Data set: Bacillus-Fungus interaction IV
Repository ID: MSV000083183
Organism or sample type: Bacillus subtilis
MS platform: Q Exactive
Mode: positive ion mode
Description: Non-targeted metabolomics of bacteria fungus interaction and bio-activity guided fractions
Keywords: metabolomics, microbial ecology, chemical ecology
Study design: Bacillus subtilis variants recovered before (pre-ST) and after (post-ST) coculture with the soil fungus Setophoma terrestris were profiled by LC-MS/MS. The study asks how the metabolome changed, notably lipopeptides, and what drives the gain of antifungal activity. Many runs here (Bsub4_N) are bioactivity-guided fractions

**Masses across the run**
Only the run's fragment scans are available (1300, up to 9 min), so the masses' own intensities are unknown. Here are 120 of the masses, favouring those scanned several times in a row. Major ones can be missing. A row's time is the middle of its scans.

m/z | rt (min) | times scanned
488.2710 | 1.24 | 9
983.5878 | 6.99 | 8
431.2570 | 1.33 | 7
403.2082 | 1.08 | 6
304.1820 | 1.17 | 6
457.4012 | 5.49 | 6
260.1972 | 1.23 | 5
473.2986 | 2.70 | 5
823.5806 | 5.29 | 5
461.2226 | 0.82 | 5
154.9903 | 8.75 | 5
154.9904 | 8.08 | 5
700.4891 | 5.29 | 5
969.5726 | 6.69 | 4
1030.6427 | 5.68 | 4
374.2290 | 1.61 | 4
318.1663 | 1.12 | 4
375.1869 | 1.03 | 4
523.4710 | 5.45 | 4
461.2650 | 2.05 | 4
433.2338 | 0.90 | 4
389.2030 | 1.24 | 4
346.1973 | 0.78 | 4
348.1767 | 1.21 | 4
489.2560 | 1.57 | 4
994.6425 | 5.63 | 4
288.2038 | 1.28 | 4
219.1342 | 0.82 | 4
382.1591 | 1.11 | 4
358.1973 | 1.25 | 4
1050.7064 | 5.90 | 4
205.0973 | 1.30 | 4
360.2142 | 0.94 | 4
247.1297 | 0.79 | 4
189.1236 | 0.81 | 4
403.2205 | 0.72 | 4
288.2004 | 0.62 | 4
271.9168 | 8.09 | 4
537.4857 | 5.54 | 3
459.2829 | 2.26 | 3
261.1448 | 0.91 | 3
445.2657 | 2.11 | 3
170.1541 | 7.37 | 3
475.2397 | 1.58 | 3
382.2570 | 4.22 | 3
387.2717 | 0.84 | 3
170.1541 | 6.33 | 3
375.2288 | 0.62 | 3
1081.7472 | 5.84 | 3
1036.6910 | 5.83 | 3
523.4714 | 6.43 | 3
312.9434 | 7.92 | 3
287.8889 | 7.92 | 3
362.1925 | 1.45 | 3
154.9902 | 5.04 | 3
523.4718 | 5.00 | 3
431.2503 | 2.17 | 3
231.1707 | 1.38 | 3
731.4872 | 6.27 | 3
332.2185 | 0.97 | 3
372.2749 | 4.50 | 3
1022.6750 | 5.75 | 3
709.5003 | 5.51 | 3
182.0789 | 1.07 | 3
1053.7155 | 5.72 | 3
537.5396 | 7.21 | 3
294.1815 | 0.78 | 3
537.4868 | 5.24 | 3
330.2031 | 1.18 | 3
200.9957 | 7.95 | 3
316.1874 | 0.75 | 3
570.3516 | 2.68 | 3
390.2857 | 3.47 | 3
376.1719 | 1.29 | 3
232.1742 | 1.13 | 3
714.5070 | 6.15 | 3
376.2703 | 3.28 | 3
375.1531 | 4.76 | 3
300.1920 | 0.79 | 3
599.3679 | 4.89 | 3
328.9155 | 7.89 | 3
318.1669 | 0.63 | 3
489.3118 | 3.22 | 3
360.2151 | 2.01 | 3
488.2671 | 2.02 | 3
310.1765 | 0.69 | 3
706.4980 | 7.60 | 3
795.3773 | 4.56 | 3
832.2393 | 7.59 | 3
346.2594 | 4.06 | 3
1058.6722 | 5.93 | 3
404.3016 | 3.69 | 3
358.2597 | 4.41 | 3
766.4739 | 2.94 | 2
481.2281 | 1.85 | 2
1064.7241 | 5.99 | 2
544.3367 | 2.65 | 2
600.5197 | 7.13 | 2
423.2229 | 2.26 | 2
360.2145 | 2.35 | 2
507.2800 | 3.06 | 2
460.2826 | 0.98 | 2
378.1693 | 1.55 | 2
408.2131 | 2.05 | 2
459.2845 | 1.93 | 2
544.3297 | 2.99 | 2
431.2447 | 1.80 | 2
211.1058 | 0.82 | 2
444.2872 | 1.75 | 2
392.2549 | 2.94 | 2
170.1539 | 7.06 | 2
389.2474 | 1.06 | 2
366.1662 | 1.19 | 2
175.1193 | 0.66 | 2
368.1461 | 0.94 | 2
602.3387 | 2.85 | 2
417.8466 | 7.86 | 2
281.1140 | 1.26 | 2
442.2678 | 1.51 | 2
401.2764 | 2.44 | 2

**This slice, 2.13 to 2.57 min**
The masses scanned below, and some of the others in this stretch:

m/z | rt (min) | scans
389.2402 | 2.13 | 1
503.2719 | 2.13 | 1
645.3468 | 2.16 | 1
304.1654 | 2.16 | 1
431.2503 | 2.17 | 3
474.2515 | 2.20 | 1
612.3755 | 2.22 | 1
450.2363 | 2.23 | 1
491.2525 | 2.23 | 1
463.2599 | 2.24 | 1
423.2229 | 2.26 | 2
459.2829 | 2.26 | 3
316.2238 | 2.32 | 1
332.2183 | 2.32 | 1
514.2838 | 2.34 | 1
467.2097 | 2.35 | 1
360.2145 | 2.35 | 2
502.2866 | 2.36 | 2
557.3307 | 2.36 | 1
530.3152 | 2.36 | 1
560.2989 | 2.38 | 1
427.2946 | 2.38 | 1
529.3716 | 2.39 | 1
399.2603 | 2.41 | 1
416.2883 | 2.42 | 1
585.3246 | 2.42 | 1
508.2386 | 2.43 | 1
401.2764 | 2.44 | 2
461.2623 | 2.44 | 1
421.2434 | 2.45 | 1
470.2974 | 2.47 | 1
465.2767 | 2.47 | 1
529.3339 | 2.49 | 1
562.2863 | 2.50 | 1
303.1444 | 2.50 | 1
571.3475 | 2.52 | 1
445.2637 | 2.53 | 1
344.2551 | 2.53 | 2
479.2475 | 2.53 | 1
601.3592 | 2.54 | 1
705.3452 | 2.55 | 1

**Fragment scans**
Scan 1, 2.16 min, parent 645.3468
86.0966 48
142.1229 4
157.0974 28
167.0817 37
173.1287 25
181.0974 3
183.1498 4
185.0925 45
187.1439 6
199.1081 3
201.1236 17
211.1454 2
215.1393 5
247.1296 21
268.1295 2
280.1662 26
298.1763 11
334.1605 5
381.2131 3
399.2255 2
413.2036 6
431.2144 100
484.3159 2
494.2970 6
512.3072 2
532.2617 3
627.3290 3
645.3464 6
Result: Small ions: 173.1287 C8H17N2O2+, 167.0817 C8H11N2O2+, 157.0974 C7H13N2O2+, 86.0966 C5H12N+. Possible markers: 86.0966 (leucine or isoleucine immonium). Formula: undetermined. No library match.

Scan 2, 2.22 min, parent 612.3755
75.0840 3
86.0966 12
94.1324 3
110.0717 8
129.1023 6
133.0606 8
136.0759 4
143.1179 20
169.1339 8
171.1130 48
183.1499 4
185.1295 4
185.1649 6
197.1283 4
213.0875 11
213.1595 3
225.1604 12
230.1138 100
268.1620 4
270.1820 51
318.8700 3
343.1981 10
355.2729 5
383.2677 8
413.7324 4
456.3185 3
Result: Best ion formula, uncertain: C33H50N5O6+. Confidence 0.51.
Peaks:
86.0966 = C5H12N+
110.0717 = C5H8N3+
129.1023 = C6H13N2O+
133.0606 = C4H9N2O3+
143.1179 = C7H15N2O+
169.1339 = C9H17N2O+
171.1130 = C8H15N2O2+
185.1649 = C10H21N2O+
213.0875 = C9H13N2O4+
225.1604 = C12H21N2O2+
230.1138 = C9H16N3O4+
270.1820 = C13H24N3O3+
343.1981 = C15H27N4O5+

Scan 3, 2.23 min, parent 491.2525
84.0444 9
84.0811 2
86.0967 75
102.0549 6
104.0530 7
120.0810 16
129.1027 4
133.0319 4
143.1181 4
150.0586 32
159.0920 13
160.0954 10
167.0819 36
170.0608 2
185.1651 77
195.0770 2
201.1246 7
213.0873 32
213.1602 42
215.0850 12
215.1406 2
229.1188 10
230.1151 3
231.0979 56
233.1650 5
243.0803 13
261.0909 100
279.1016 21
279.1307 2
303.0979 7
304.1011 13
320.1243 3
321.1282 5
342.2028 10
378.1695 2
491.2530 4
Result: Small ions: 167.0819 C8H11N2O2+, 159.0920 C10H11N2+, 120.0810 C8H10N+, 102.0549 C4H8NO2+, 86.0967 C5H12N+, 84.0444 C4H6NO+. Possible markers: 120.0810 (phenylalanine immonium), 86.0967 (leucine or isoleucine immonium). Formula: undetermined. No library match.

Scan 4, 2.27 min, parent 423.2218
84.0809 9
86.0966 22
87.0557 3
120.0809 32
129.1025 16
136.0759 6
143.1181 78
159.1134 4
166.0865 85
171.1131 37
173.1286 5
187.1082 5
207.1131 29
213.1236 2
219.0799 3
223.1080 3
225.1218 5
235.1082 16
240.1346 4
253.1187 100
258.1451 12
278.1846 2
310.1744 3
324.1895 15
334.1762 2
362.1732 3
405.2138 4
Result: Ion C20H31N4O6+, likely [M+H]+ of C20H30N4O6; structure open. Confidence 0.90. Class: Polypeptides. This scan alone may not settle the call.
Chance of each structure for C20H30N4O6 [M+H]+:
0.10 CC(C)CC(NC(=O)CN)C(=O)NC(CO)C(=O)NC(Cc1ccccc1)C(=O)O (in silico)
0.05 CCC(C)C(NC(=O)CN)C(=O)NC(CO)C(=O)NC(Cc1ccccc1)C(=O)O (in silico)
0.85 none of these
Peaks:
84.0809 = C5H10N+
86.0966 = C5H12N+
120.0809 = C8H10N+
129.1025 = C6H13N2O+
136.0759 = C8H10NO+
143.1181 = C7H15N2O+
166.0865 = C9H12NO2+
171.1131 = C8H15N2O2+
173.1286 = C8H17N2O2+
187.1082 = C8H15N2O3+
207.1131 = C11H15N2O2+
235.1082 = C12H15N2O3+
253.1187 = C12H17N2O4+
258.1451 = C11H20N3O4+

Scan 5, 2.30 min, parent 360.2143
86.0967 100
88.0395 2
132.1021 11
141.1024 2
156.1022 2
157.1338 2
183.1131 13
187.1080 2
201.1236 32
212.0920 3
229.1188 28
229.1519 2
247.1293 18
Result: Ion C16H30N3O6+, likely [M+H]+ of C16H29N3O6; structure open. Confidence 1.00.
Chance of each structure for C16H29N3O6 [M+H]+:
0.13 Ile-Asp-Ile, CCC(C)C(N)C(=O)NC(CC(=O)O)C(=O)NC(C(=O)O)C(C)CC
0.08 Leu-Asp-Ile, CCC(C)C(NC(=O)C(CC(=O)O)NC(=O)C(N)CC(C)C)C(=O)O
0.06 Ile-Asp-Leu, CCC(C)C(N)C(=O)NC(CC(=O)O)C(=O)NC(CC(C)C)C(=O)O
0.06 Leu-Asp-Leu, CC(C)CC(N)C(=O)NC(CC(=O)O)C(=O)NC(CC(C)C)C(=O)O
0.67 none of these
Peaks:
86.0967 = C5H12N+
132.1021 = C6H14NO2+
183.1131 = C9H15N2O2+
201.1236 = C9H17N2O3+
229.1188 = C10H17N2O4+
247.1293 = C10H19N2O5+

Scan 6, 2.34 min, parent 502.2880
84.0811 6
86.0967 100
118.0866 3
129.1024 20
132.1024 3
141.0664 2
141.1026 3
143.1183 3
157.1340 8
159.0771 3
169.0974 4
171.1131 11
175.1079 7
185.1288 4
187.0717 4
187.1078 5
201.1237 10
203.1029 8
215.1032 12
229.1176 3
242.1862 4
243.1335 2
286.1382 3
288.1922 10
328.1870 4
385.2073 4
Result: Best ion formula, uncertain: C22H40N5O8+. Another ion of the same compound would help confirm this. Confidence 0.66.
Peaks:
84.0811 = C5H10N+
86.0967 = C5H12N+
129.1024 = C6H13N2O+
157.1340 = C8H17N2O+
169.0974 = C8H13N2O2+
171.1131 = C8H15N2O2+
175.1079 = C7H15N2O3+
187.0717 = C7H11N2O4+
187.1078 = C8H15N2O3+
201.1237 = C9H17N2O3+
203.1029 = C8H15N2O4+
215.1032 = C9H15N2O4+
288.1922 = C13H26N3O4+
385.2073 = C17H29N4O6+

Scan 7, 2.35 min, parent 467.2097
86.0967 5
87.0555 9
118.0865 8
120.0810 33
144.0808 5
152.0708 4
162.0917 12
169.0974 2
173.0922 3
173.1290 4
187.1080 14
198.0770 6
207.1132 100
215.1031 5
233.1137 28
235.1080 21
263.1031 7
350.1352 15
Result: Small ions: 120.0810 C8H10N+, 118.0865 C5H12NO2+, 87.0555 C3H7N2O+, 86.0967 C5H12N+. Possible markers: 120.0810 (phenylalanine immonium). Candidate ion formulas, none certain: C16H31N6O10+ 0.24. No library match.

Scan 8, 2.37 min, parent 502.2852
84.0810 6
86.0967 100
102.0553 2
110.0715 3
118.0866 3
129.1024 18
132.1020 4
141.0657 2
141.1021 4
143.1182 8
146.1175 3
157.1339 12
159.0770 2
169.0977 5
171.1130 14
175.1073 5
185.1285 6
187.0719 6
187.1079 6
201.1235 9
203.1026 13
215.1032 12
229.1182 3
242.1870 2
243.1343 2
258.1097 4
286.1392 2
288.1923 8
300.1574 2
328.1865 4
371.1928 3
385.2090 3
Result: Small ions: 157.1339 C8H17N2O+, 143.1182 C7H15N2O+, 129.1024 C6H13N2O+, 86.0967 C5H12N+, 84.0810 C5H10N+. Possible markers: 86.0967 (leucine or isoleucine immonium). Formula: undetermined. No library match.

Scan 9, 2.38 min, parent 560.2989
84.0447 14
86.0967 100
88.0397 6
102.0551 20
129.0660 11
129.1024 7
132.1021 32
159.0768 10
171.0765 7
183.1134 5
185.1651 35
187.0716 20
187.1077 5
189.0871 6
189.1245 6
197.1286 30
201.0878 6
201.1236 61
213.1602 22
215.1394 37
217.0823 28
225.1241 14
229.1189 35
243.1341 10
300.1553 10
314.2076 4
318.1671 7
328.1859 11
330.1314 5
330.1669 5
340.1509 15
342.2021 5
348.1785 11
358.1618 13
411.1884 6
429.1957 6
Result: Small ions: 171.0765 C7H11N2O3+, 159.0768 C6H11N2O3+, 132.1021 C6H14NO2+, 129.1024 C6H13N2O+, 129.0660 C5H9N2O2+, 102.0551 C4H8NO2+, 88.0397 C3H6NO2+, 86.0967 C5H12N+, 84.0447 C4H6NO+. Possible markers: 86.0967 (leucine or isoleucine immonium). Formula: undetermined. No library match.

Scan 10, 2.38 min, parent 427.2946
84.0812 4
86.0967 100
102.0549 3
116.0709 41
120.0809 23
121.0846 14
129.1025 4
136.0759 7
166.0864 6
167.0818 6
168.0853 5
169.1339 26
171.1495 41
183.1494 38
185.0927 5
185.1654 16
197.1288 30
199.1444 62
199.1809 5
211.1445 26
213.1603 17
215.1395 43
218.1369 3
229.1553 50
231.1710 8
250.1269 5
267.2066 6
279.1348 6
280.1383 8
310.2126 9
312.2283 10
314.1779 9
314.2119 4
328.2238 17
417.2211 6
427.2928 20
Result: Ion C21H39N4O5+, likely [M+H]+ of C21H38N4O5; structure open. This scan alone may not settle the call. Confidence 0.70.
Peaks:
84.0812 = C5H10N+
86.0967 = C5H12N+
116.0709 = C5H10NO2+
120.0809 = C8H10N+
129.1025 = C6H13N2O+
136.0759 = C8H10NO+
166.0864 = C9H12NO2+
167.0818 = C8H11N2O2+
169.1339 = C9H17N2O+
171.1495 = C9H19N2O+
183.1494 = C10H19N2O+
185.0927 = C8H13N2O3+
185.1654 = C10H21N2O+
197.1288 = C10H17N2O2+
199.1444 = C10H19N2O2+
199.1809 = C11H23N2O+
211.1445 = C11H19N2O2+
213.1603 = C11H21N2O2+
215.1395 = C10H19N2O3+
229.1553 = C11H21N2O3+
231.1710 = C11H23N2O3+
267.2066 = C15H27N2O2+
310.2126 = C16H28N3O3+
312.2283 = C16H30N3O3+
314.2119 = C20H28NO2+
328.2238 = C16H30N3O4+ (loss of C5H9NO)
427.2928 = C21H39N4O5+ (precursor)

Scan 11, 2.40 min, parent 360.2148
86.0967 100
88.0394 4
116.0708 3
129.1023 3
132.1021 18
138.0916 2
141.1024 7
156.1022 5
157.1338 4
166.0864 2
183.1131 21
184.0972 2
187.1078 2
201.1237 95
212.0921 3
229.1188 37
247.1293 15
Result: Ion C16H30N3O6+, likely [M+H]+ of C16H29N3O6; structure open. Confidence 0.99.
Chance of each structure for C16H29N3O6 [M+H]+:
0.13 Ile-Asp-Ile, CCC(C)C(N)C(=O)NC(CC(=O)O)C(=O)NC(C(=O)O)C(C)CC
0.08 Leu-Asp-Ile, CCC(C)C(NC(=O)C(CC(=O)O)NC(=O)C(N)CC(C)C)C(=O)O
0.06 Ile-Asp-Leu, CCC(C)C(N)C(=O)NC(CC(=O)O)C(=O)NC(CC(C)C)C(=O)O
0.06 Leu-Asp-Leu, CC(C)CC(N)C(=O)NC(CC(=O)O)C(=O)NC(CC(C)C)C(=O)O
0.67 none of these
Peaks:
86.0967 = C5H12N+
88.0394 = C3H6NO2+
132.1021 = C6H14NO2+
141.1024 = C7H13N2O+
156.1022 = C8H14NO2+
183.1131 = C9H15N2O2+
201.1237 = C9H17N2O3+
229.1188 = C10H17N2O4+
247.1293 = C10H19N2O5+

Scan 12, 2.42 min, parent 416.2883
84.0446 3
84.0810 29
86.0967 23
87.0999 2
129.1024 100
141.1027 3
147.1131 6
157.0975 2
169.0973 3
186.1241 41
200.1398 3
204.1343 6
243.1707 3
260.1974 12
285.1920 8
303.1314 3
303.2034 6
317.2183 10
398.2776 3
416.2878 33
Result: Small ions: 147.1131 C6H15N2O2+, 129.1024 C6H13N2O+, 86.0967 C5H12N+, 84.0810 C5H10N+. Possible markers: 86.0967 (leucine or isoleucine immonium), 84.0810 (lysine or pipecolate immonium). Candidate ion formulas, none certain: C19H38N5O5+ 0.41. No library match.

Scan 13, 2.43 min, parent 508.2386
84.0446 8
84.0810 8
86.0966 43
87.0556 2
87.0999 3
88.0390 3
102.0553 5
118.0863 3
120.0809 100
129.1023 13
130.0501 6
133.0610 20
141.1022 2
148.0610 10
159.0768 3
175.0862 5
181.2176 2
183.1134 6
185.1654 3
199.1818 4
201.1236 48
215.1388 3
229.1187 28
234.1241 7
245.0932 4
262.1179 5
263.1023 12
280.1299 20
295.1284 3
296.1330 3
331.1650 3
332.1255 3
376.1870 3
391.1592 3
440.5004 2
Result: Small ions: 130.0501 C5H8NO3+, 120.0809 C8H10N+, 102.0553 C4H8NO2+, 86.0966 C5H12N+, 84.0810 C5H10N+, 84.0446 C4H6NO+. Possible markers: 120.0809 (phenylalanine immonium), 86.0966 (leucine or isoleucine immonium). Formula: undetermined. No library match.

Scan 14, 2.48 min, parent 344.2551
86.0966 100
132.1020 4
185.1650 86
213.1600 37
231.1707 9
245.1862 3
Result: [M+H]+ of C17H33N3O4; a weak lead is Val-Leu-Ile, CCC(C)C(NC(=O)C(CC(C)C)NC(=O)C(N)C(C)C)C(=O)O or something close to it. Confidence 0.51. Class: Polypeptides.
Peaks:
86.0966 = C5H12N+
185.1650 = C10H21N2O+
213.1600 = C11H21N2O2+
231.1707 = C11H23N2O3+

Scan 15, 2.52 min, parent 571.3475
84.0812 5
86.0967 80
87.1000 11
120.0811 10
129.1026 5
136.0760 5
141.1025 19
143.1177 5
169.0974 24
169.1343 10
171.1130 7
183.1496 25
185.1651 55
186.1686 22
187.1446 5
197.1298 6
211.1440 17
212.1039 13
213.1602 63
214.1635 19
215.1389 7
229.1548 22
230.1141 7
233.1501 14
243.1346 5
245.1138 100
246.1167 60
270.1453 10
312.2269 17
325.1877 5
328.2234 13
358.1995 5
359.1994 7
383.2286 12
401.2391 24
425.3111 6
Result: Best ion formula, uncertain: C26H47N6O8+. Another ion of the same compound would help confirm this. Confidence 0.58.
Peaks:
84.0812 = C5H10N+
86.0967 = C5H12N+
120.0811 = C8H10N+
129.1026 = C6H13N2O+
136.0760 = C8H10NO+
141.1025 = C7H13N2O+
143.1177 = C7H15N2O+
169.0974 = C8H13N2O2+
169.1343 = C9H17N2O+
171.1130 = C8H15N2O2+
183.1496 = C10H19N2O+
185.1651 = C10H21N2O+
187.1446 = C9H19N2O2+
211.1440 = C11H19N2O2+
212.1039 = C9H14N3O3+
213.1602 = C11H21N2O2+
215.1389 = C10H19N2O3+
229.1548 = C11H21N2O3+
230.1141 = C9H16N3O4+
246.1167 = C17H14N2+•
270.1453 = C12H20N3O4+
328.2234 = C16H30N3O4+
383.2286 = C18H31N4O5+
401.2391 = C18H33N4O6+

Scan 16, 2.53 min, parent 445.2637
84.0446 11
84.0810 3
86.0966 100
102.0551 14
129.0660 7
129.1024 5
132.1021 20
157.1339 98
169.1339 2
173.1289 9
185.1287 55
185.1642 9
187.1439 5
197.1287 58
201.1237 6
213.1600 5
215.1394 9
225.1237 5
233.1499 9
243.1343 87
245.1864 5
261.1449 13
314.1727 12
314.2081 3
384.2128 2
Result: Ion C20H37N4O7+, likely [M+H]+ of C20H36N4O7; structure open. This scan alone may not settle the call. Confidence 0.79.
Peaks:
84.0446 = C4H6NO+
86.0966 = C5H12N+
102.0551 = C4H8NO2+
129.0660 = C5H9N2O2+
129.1024 = C6H13N2O+
132.1021 = C6H14NO2+
157.1339 = C8H17N2O+
173.1289 = C8H17N2O2+
185.1287 = C9H17N2O2+
185.1642 = C10H21N2O+
187.1439 = C9H19N2O2+
197.1287 = C10H17N2O2+
201.1237 = C9H17N2O3+
213.1600 = C11H21N2O2+
215.1394 = C10H19N2O3+
225.1237 = C11H17N2O3+
233.1499 = C10H21N2O4+
243.1343 = C11H19N2O4+
245.1864 = C12H25N2O3+
261.1449 = C11H21N2O5+

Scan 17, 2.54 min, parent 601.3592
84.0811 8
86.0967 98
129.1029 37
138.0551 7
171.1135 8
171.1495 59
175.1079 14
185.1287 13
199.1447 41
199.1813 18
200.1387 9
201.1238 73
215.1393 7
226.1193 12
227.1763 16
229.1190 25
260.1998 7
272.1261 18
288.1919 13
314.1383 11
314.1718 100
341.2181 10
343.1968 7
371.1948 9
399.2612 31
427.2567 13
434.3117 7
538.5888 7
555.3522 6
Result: Small ions: 171.1495 C9H19N2O+, 138.0551 C7H8NO2+, 129.1029 C6H13N2O+, 86.0967 C5H12N+, 84.0811 C5H10N+. Possible markers: 86.0967 (leucine or isoleucine immonium). Formula: undetermined. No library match.

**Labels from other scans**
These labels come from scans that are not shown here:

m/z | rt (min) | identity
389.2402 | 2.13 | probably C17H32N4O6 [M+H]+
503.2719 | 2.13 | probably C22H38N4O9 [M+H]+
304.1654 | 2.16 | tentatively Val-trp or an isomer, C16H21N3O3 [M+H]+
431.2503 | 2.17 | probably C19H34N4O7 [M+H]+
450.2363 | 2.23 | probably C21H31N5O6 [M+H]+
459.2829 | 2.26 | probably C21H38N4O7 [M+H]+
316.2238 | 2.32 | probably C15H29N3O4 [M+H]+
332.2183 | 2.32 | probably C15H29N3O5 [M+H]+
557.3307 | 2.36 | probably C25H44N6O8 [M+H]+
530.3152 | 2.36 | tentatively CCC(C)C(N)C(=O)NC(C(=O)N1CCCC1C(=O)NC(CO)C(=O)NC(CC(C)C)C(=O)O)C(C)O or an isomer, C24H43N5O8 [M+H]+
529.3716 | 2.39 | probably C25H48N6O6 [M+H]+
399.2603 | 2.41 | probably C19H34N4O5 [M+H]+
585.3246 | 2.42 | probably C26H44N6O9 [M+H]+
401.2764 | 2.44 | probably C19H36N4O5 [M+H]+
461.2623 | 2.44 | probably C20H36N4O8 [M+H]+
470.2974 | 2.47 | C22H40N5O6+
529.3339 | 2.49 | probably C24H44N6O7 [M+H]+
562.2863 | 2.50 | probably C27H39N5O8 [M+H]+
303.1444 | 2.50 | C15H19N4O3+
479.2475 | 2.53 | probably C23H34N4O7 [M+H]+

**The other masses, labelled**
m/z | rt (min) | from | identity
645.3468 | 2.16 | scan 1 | unknown
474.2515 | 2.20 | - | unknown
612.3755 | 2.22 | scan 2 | tentatively C33H50N5O6+
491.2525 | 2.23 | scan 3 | unknown
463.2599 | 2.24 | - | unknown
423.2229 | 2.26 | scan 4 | probably C20H30N4O6 [M+H]+
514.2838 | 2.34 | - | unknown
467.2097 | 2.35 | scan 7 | unknown
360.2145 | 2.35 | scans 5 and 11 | probably C16H29N3O6 [M+H]+
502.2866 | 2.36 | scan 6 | tentatively C22H40N5O8+
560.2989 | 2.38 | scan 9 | unknown
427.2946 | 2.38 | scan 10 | probably C21H38N4O5 [M+H]+
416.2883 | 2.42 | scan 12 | unknown
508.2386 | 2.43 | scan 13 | unknown
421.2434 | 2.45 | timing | probably [M+Na]+ of the molecule that gives 399.2603 (C19H34N4O5)
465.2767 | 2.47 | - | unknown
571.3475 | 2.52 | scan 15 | tentatively C26H47N6O8+
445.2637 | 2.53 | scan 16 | probably C20H36N4O7 [M+H]+
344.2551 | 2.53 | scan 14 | tentatively Val-Leu-Ile or an isomer, C17H33N3O4 [M+H]+
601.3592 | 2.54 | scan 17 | unknown
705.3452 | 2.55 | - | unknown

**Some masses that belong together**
- At 2.41 min, 2 masses probably come from one molecule, C19H34N4O5: 399.2603 [M+H]+ and 421.2434 [M+Na]+.